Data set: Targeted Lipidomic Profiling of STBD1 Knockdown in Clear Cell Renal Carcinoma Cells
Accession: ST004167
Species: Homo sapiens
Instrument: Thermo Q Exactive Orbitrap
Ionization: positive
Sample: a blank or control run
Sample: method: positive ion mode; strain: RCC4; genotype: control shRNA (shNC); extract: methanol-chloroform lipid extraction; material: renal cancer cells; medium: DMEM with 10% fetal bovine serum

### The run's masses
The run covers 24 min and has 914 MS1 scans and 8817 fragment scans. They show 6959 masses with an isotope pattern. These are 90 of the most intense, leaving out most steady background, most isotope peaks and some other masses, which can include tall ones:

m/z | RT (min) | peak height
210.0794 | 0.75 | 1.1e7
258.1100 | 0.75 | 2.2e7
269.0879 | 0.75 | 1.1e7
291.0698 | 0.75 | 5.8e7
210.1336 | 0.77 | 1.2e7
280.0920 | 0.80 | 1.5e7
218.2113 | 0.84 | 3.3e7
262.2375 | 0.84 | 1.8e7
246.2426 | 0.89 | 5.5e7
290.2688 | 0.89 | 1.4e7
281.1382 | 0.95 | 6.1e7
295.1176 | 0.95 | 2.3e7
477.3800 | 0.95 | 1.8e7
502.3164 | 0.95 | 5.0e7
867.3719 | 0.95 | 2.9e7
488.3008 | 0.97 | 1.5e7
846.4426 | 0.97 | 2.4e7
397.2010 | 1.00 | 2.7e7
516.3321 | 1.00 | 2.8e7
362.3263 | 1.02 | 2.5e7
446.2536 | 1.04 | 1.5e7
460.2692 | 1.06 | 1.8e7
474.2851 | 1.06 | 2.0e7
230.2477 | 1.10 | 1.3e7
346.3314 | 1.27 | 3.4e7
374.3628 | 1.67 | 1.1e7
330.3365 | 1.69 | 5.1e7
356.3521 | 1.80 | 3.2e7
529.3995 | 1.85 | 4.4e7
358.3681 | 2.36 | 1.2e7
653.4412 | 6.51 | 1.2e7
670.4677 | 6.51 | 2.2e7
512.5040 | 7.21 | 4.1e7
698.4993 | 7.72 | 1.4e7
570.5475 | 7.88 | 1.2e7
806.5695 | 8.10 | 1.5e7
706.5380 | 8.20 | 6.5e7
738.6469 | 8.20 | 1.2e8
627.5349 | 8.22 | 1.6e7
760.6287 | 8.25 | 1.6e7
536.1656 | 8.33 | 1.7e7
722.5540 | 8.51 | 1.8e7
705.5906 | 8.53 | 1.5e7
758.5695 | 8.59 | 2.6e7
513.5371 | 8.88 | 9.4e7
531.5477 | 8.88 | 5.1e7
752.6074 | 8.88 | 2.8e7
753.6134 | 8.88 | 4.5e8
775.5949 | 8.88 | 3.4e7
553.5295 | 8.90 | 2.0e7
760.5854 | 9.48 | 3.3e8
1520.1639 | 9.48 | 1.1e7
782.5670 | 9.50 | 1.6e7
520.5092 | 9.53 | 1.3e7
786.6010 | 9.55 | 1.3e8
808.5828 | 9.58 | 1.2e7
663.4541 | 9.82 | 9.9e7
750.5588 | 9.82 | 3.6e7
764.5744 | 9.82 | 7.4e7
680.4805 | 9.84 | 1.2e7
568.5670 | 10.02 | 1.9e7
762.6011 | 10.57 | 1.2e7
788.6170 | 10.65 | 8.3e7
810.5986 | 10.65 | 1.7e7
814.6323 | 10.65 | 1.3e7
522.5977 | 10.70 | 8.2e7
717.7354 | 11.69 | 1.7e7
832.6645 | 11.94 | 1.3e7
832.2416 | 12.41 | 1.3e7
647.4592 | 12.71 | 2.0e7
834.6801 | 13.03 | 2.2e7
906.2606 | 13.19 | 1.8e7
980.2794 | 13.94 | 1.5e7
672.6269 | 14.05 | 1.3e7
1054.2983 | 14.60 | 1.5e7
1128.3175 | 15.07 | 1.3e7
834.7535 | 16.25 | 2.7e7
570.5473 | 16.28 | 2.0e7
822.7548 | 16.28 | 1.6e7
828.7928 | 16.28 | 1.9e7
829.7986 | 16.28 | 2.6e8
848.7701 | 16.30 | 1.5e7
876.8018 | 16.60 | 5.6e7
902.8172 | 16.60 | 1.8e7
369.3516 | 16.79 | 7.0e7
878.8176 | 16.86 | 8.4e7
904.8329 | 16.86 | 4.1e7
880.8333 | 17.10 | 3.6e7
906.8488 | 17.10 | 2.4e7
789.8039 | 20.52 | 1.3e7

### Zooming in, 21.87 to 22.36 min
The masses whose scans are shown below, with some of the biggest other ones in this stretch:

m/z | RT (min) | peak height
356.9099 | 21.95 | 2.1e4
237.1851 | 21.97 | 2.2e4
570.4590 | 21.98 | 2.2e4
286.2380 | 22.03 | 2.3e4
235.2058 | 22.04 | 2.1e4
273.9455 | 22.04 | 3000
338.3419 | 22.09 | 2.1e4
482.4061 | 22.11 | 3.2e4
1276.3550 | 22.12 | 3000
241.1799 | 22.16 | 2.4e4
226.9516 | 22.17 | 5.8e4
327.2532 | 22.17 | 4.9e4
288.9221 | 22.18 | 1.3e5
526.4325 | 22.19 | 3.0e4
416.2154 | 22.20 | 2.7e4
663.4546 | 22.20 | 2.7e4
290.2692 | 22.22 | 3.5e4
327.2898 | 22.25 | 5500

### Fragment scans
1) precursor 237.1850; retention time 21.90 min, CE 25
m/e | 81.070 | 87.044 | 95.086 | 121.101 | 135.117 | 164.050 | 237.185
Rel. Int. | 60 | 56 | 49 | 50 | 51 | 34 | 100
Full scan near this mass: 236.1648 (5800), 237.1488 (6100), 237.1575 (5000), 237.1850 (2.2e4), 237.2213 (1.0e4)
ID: Composition C15H25O2+; not identified further. Confidence 0.99.
Possible structures for C15H24O2 [M+H]+ (probability):
0.17 Latia luciferin, CC(=COC=O)CCC1=C(C)CCCC1(C)C
0.07 CC(=O)OCC1CCCC2=C1CCCC2(C)C
0.03 [4-(4-methylpent-3-enyl)cyclohex-3-en-1-yl]methyl acetate, CC(=O)OCC1CC=C(CCC=C(C)C)CC1
0.03 (4,8-dimethyl-3-tricyclo[5.2.1.02,6]decanyl)methyl acetate, CC(=O)OCC1C(C)CC2C3CC(CC3C)C12
0.70 something else
Fragment ions:
237.185 = precursor
135.117 = C10H15+
121.101 = C9H13+
95.086 = C7H11+
87.044 = C4H7O2+
81.070 = C6H9+

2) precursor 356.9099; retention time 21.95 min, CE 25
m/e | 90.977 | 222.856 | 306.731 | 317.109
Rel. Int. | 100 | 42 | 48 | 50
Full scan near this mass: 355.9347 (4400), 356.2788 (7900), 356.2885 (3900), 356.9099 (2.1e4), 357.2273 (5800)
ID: Likely inorganic or metal-containing ion. Confidence 0.65.

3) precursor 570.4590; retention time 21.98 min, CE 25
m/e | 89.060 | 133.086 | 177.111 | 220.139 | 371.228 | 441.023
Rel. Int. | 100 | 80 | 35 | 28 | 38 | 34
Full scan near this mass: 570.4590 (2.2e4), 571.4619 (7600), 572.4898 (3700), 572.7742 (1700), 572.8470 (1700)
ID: C29H64NO9+; most likely C29H60O9 as [M+NH4]+. No structure assigned. Confidence 0.93. Likely class: Organooxygen compounds.
Possible structures for C29H60O9 [M+NH4]+ (probability):
0.26 CCCCCCCCCCCC(C)OCCOCCOCCOCCOCCOCCOCCOCCO
0.14 CCCCCCCCCCCCCOCCOCCOCCOCCOCCOCCOCCOCCO
0.04 CCCCCCCCCCC(CC)OCCOCCOCCOCCOCCOCCOCCOCCO (in silico)
0.03 CCCCCCC(CCCCCC)OCCOCCOCCOCCOCCOCCOCCOCCO (in silico)
0.53 something else
Fragment ions:
133.086 = C6H13O3+
89.060 = C4H9O2+

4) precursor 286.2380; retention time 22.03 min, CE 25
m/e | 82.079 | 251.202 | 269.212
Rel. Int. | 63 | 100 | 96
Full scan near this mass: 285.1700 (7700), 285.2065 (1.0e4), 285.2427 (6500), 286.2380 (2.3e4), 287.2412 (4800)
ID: Composition C16H32NO3+; not identified further. Confidence 0.95.
Possible structures for C16H28O3 [M+NH4]+ (probability):
0.24 3-oxo-2-pentyl-cyclopentanehexanoic acid, CCCCCC1C(=O)CCC1CCCCCC(=O)O
0.76 something else
Fragment ions:
269.212 = C16H29O3+ loss of NH3
251.202 = C16H27O2+ loss of H2O + NH3

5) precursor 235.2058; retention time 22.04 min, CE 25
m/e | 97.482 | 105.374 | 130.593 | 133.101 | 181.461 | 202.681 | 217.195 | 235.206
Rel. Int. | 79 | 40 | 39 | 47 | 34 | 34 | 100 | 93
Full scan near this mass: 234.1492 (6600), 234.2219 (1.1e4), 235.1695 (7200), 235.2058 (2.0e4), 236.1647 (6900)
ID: Composition C16H27O+; not identified further. This scan alone may not settle the call.

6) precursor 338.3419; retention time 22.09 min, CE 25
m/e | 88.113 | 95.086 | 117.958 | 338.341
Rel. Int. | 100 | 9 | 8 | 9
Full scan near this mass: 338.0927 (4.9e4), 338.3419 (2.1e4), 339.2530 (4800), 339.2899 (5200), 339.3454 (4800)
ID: Composition C22H44NO+; not identified further. Confidence 0.93.
Possible structures for C22H43NO [M+H]+ (probability):
0.35 N-pentylheptadec-9-enamide, CCCCCCCC=CCCCCCCCC(=O)NCCCCC
0.65 something else
Fragment ions:
338.341 = precursor
95.086 = C7H11+
88.113 = C5H14N+

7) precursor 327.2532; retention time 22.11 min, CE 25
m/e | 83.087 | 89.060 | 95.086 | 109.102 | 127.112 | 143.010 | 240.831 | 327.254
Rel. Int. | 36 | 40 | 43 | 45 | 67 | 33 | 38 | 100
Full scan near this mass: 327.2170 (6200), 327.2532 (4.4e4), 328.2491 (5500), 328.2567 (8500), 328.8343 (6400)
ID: Composition C19H35O4+; not identified further. Confidence 1.00.
Fragment ions:
327.254 = precursor
127.112 = C8H15O+
109.102 = C8H13+
95.086 = C7H11+
83.087 = C6H11+

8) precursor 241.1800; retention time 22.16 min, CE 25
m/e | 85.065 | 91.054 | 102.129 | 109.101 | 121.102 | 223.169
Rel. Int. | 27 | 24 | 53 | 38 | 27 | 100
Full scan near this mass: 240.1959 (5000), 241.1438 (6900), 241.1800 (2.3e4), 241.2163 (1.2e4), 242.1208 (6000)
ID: Composition C14H25O3+; not identified further. The spectrum may be mixed.

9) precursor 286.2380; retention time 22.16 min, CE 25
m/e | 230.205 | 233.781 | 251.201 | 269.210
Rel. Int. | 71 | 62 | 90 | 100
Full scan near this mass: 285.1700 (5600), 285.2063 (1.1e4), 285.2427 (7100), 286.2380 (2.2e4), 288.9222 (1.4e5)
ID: Best ion formula, uncertain: C16H32NO3+.

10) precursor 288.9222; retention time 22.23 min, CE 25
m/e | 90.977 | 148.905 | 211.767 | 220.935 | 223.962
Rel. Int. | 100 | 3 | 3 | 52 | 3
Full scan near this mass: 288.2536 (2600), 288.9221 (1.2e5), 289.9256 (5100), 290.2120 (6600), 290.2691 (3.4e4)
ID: Likely inorganic or metal-containing ion. This scan alone may not settle the call. Confidence 0.78.

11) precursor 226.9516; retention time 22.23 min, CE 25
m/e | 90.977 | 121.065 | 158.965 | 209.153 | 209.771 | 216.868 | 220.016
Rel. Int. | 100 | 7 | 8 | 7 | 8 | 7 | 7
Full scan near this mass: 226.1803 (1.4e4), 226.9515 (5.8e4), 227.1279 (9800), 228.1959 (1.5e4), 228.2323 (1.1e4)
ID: Likely salt cluster ion. Confidence 0.97.

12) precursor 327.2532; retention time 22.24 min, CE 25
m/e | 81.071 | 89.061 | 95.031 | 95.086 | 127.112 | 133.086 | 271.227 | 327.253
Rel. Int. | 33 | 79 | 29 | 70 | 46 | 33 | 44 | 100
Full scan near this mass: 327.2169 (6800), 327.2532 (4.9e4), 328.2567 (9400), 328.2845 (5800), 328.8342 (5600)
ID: Composition C19H35O4+; not identified further. Confidence 1.00.
Fragment ions:
327.253 = precursor
127.112 = C8H15O+
95.086 = C7H11+
81.071 = C6H9+

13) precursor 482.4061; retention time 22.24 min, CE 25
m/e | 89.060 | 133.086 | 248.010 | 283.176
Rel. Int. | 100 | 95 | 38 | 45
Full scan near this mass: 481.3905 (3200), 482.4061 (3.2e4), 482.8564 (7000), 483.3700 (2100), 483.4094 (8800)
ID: C25H56NO7+; most likely C25H52O7 as [M+NH4]+. No structure assigned. Confidence 0.87. Likely class: Organooxygen compounds. This scan alone may not settle the call.
Possible structures for C25H52O7 [M+NH4]+ (probability):
0.25 CCCCCCCCCCCCCOCCOCCOCCOCCOCCOCCO
0.05 CCCCCCCCCCCC(C)OCCOCCOCCOCCOCCOCCO (in silico)
0.70 something else
Fragment ions:
283.176 = C12H27O7+

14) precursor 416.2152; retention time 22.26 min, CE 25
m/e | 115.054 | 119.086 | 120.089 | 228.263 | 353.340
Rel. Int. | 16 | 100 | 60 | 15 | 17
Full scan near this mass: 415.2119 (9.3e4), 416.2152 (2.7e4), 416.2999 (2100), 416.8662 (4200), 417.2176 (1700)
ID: Best ion formula, uncertain: C24H31O6+. The selected precursor is its M+1 isotope peak. Confidence 0.87.

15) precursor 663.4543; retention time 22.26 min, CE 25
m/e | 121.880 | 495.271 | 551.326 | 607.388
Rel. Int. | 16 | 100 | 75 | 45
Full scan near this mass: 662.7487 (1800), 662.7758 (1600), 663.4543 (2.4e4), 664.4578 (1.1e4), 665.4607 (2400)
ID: Composition C42H64O4P+; not identified further. This scan alone may not settle the call.

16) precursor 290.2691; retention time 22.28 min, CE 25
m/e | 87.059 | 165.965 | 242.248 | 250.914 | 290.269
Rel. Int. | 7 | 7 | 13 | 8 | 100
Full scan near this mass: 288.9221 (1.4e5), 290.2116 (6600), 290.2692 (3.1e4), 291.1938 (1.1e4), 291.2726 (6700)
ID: Best ion formula, uncertain: C16H36NO3+.

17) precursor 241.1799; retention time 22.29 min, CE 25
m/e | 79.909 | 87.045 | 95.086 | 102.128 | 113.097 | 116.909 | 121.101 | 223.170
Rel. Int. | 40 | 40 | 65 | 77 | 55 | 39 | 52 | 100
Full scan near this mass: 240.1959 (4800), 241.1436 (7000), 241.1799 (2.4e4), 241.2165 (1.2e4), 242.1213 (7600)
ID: Composition C14H25O3+; not identified further. Confidence 0.99.
Fragment ions:
223.170 = C14H23O2+ loss of H2O
121.101 = C9H13+
113.097 = C7H13O+
95.086 = C7H11+
87.045 = C4H7O2+

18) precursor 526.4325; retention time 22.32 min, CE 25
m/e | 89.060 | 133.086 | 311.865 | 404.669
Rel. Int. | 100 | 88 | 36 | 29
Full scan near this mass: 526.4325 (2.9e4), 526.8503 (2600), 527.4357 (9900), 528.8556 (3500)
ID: C27H60NO8+; most likely C27H56O8 as [M+NH4]+. No structure assigned. This scan alone may not settle the call. Confidence 0.92.
Possible structures for C27H56O8 [M+NH4]+ (probability):
0.17 CCCCCCCCCCCCCOCCOCCOCCOCCOCCOCCOCCO
0.09 CCCCCCCCCCCC(C)OCCOCCOCCOCCOCCOCCOCCO (in silico)
0.74 something else

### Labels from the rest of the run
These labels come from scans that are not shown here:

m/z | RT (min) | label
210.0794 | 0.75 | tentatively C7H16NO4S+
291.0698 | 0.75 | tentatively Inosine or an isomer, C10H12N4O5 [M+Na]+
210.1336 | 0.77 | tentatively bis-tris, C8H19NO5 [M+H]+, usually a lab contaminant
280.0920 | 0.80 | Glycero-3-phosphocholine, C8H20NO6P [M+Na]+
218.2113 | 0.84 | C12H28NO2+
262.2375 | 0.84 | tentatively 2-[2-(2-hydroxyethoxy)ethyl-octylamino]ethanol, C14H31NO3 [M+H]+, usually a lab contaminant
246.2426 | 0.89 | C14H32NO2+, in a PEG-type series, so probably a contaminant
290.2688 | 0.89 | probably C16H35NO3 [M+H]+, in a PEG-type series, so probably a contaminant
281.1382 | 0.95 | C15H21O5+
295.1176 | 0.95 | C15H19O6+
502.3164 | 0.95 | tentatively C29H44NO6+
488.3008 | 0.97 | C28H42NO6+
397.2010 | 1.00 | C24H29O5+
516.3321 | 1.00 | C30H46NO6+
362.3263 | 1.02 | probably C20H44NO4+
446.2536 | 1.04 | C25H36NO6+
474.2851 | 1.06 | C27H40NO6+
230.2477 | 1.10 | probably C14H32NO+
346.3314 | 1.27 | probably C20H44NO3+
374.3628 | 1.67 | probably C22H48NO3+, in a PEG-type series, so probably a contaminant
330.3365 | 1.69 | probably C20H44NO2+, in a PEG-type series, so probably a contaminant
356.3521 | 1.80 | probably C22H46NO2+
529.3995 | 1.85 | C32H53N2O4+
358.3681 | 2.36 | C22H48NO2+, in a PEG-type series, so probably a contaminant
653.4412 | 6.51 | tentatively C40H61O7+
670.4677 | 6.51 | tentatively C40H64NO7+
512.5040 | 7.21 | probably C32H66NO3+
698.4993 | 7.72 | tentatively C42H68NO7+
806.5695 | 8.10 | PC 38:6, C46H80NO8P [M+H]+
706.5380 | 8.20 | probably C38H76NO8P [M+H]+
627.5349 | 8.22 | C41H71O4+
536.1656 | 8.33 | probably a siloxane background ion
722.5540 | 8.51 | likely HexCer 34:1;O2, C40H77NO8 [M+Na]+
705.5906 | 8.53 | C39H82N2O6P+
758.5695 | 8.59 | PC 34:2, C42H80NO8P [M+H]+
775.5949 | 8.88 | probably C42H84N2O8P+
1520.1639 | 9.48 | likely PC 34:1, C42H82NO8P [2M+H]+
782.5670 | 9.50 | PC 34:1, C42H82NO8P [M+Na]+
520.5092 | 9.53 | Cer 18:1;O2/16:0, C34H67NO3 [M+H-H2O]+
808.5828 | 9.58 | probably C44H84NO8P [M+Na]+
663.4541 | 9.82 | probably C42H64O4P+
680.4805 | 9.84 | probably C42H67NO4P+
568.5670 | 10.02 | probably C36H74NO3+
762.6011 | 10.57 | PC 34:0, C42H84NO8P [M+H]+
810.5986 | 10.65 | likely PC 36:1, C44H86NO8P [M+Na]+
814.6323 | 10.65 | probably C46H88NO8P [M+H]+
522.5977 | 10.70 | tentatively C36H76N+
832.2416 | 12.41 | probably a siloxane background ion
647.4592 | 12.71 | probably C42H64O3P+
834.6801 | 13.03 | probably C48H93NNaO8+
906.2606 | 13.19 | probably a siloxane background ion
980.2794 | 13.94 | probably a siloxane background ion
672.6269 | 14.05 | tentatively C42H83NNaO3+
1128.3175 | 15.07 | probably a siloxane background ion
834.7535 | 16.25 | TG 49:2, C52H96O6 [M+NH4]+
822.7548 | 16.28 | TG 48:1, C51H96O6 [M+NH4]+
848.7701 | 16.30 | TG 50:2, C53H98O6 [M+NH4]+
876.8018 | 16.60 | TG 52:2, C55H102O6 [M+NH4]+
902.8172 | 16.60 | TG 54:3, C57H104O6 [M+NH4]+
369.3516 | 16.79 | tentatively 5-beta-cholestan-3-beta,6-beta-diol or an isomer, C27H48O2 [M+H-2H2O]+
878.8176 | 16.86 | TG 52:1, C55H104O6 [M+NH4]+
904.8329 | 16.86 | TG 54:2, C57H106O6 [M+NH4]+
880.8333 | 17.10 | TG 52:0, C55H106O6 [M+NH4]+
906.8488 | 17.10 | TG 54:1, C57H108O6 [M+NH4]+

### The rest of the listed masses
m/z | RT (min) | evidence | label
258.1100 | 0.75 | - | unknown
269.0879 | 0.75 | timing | probably [M+H]+ of the molecule that gives 291.0698 (tentatively Inosine or an isomer)
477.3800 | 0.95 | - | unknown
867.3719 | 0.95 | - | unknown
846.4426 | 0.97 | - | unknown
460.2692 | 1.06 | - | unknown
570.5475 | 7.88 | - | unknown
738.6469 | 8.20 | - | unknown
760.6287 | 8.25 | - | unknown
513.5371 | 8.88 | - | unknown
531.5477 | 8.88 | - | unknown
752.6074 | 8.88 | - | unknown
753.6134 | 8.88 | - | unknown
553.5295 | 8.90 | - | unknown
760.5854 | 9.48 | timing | probably [M+H]+ of the molecule that gives 782.5670 (PC 34:1)
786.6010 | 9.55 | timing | probably [M+H]+ of the molecule that gives 808.5828 (C44H84NO8P)
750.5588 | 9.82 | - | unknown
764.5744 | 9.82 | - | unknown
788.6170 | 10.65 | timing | probably [M+H]+ of the molecule that gives 810.5986 (likely PC 36:1)
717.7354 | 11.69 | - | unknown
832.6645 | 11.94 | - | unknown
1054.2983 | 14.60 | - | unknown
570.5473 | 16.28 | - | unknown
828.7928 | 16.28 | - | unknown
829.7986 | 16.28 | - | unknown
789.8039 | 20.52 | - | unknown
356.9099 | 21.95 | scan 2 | probably an inorganic or metal-containing ion
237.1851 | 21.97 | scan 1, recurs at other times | C15H25O2+ (perhaps background, or a peak's tail)
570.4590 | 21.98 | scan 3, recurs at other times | probably C29H60O9 [M+NH4]+ (perhaps background, or a peak's tail)
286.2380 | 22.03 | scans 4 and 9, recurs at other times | C16H32NO3+ (perhaps background, or a peak's tail)
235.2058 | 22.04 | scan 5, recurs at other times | probably C16H27O+ (perhaps background, or a peak's tail)
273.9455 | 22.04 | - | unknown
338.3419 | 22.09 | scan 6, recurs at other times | C22H44NO+ (perhaps background, or a peak's tail)
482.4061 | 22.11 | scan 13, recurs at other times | probably C25H52O7 [M+NH4]+ (perhaps background, or a peak's tail)
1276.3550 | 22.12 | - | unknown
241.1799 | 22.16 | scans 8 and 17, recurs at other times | probably C14H25O3+ (the spectrum may be mixed) (perhaps background, or a peak's tail)
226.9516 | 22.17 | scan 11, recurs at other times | probably a salt cluster ion (perhaps background, or a peak's tail)
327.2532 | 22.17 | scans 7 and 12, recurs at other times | C19H35O4+ (perhaps background, or a peak's tail)
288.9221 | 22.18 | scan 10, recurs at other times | probably an inorganic or metal-containing ion (perhaps background, or a peak's tail)
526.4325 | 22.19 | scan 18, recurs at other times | probably C27H56O8 [M+NH4]+ (perhaps background, or a peak's tail)
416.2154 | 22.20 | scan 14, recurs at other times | perhaps an isotope peak of C24H31O6+ (perhaps background, or a peak's tail)
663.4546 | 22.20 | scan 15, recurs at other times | probably C42H64O4P+ (perhaps background, or a peak's tail)
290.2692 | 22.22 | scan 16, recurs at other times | tentatively C16H36NO3+ (perhaps background, or a peak's tail)
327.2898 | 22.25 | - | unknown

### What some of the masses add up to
- At 0.75 min, 2 masses probably come from one molecule, tentatively Inosine or an isomer (C10H12N4O5): 291.0698 [M+Na]+ and 269.0879 [M+H]+.
- At 9.50 min, 2 masses probably come from one molecule, PC 34:1 (C42H82NO8P): 782.5670 [M+Na]+ and 760.5854 [M+H]+.
- At 9.58 min, 2 masses probably come from one molecule, C44H84NO8P: 808.5828 [M+Na]+ and 786.6010 [M+H]+.
- At 10.65 min, 2 masses probably come from one molecule, likely PC 36:1 (C44H86NO8P): 810.5986 [M+Na]+ and 788.6170 [M+H]+.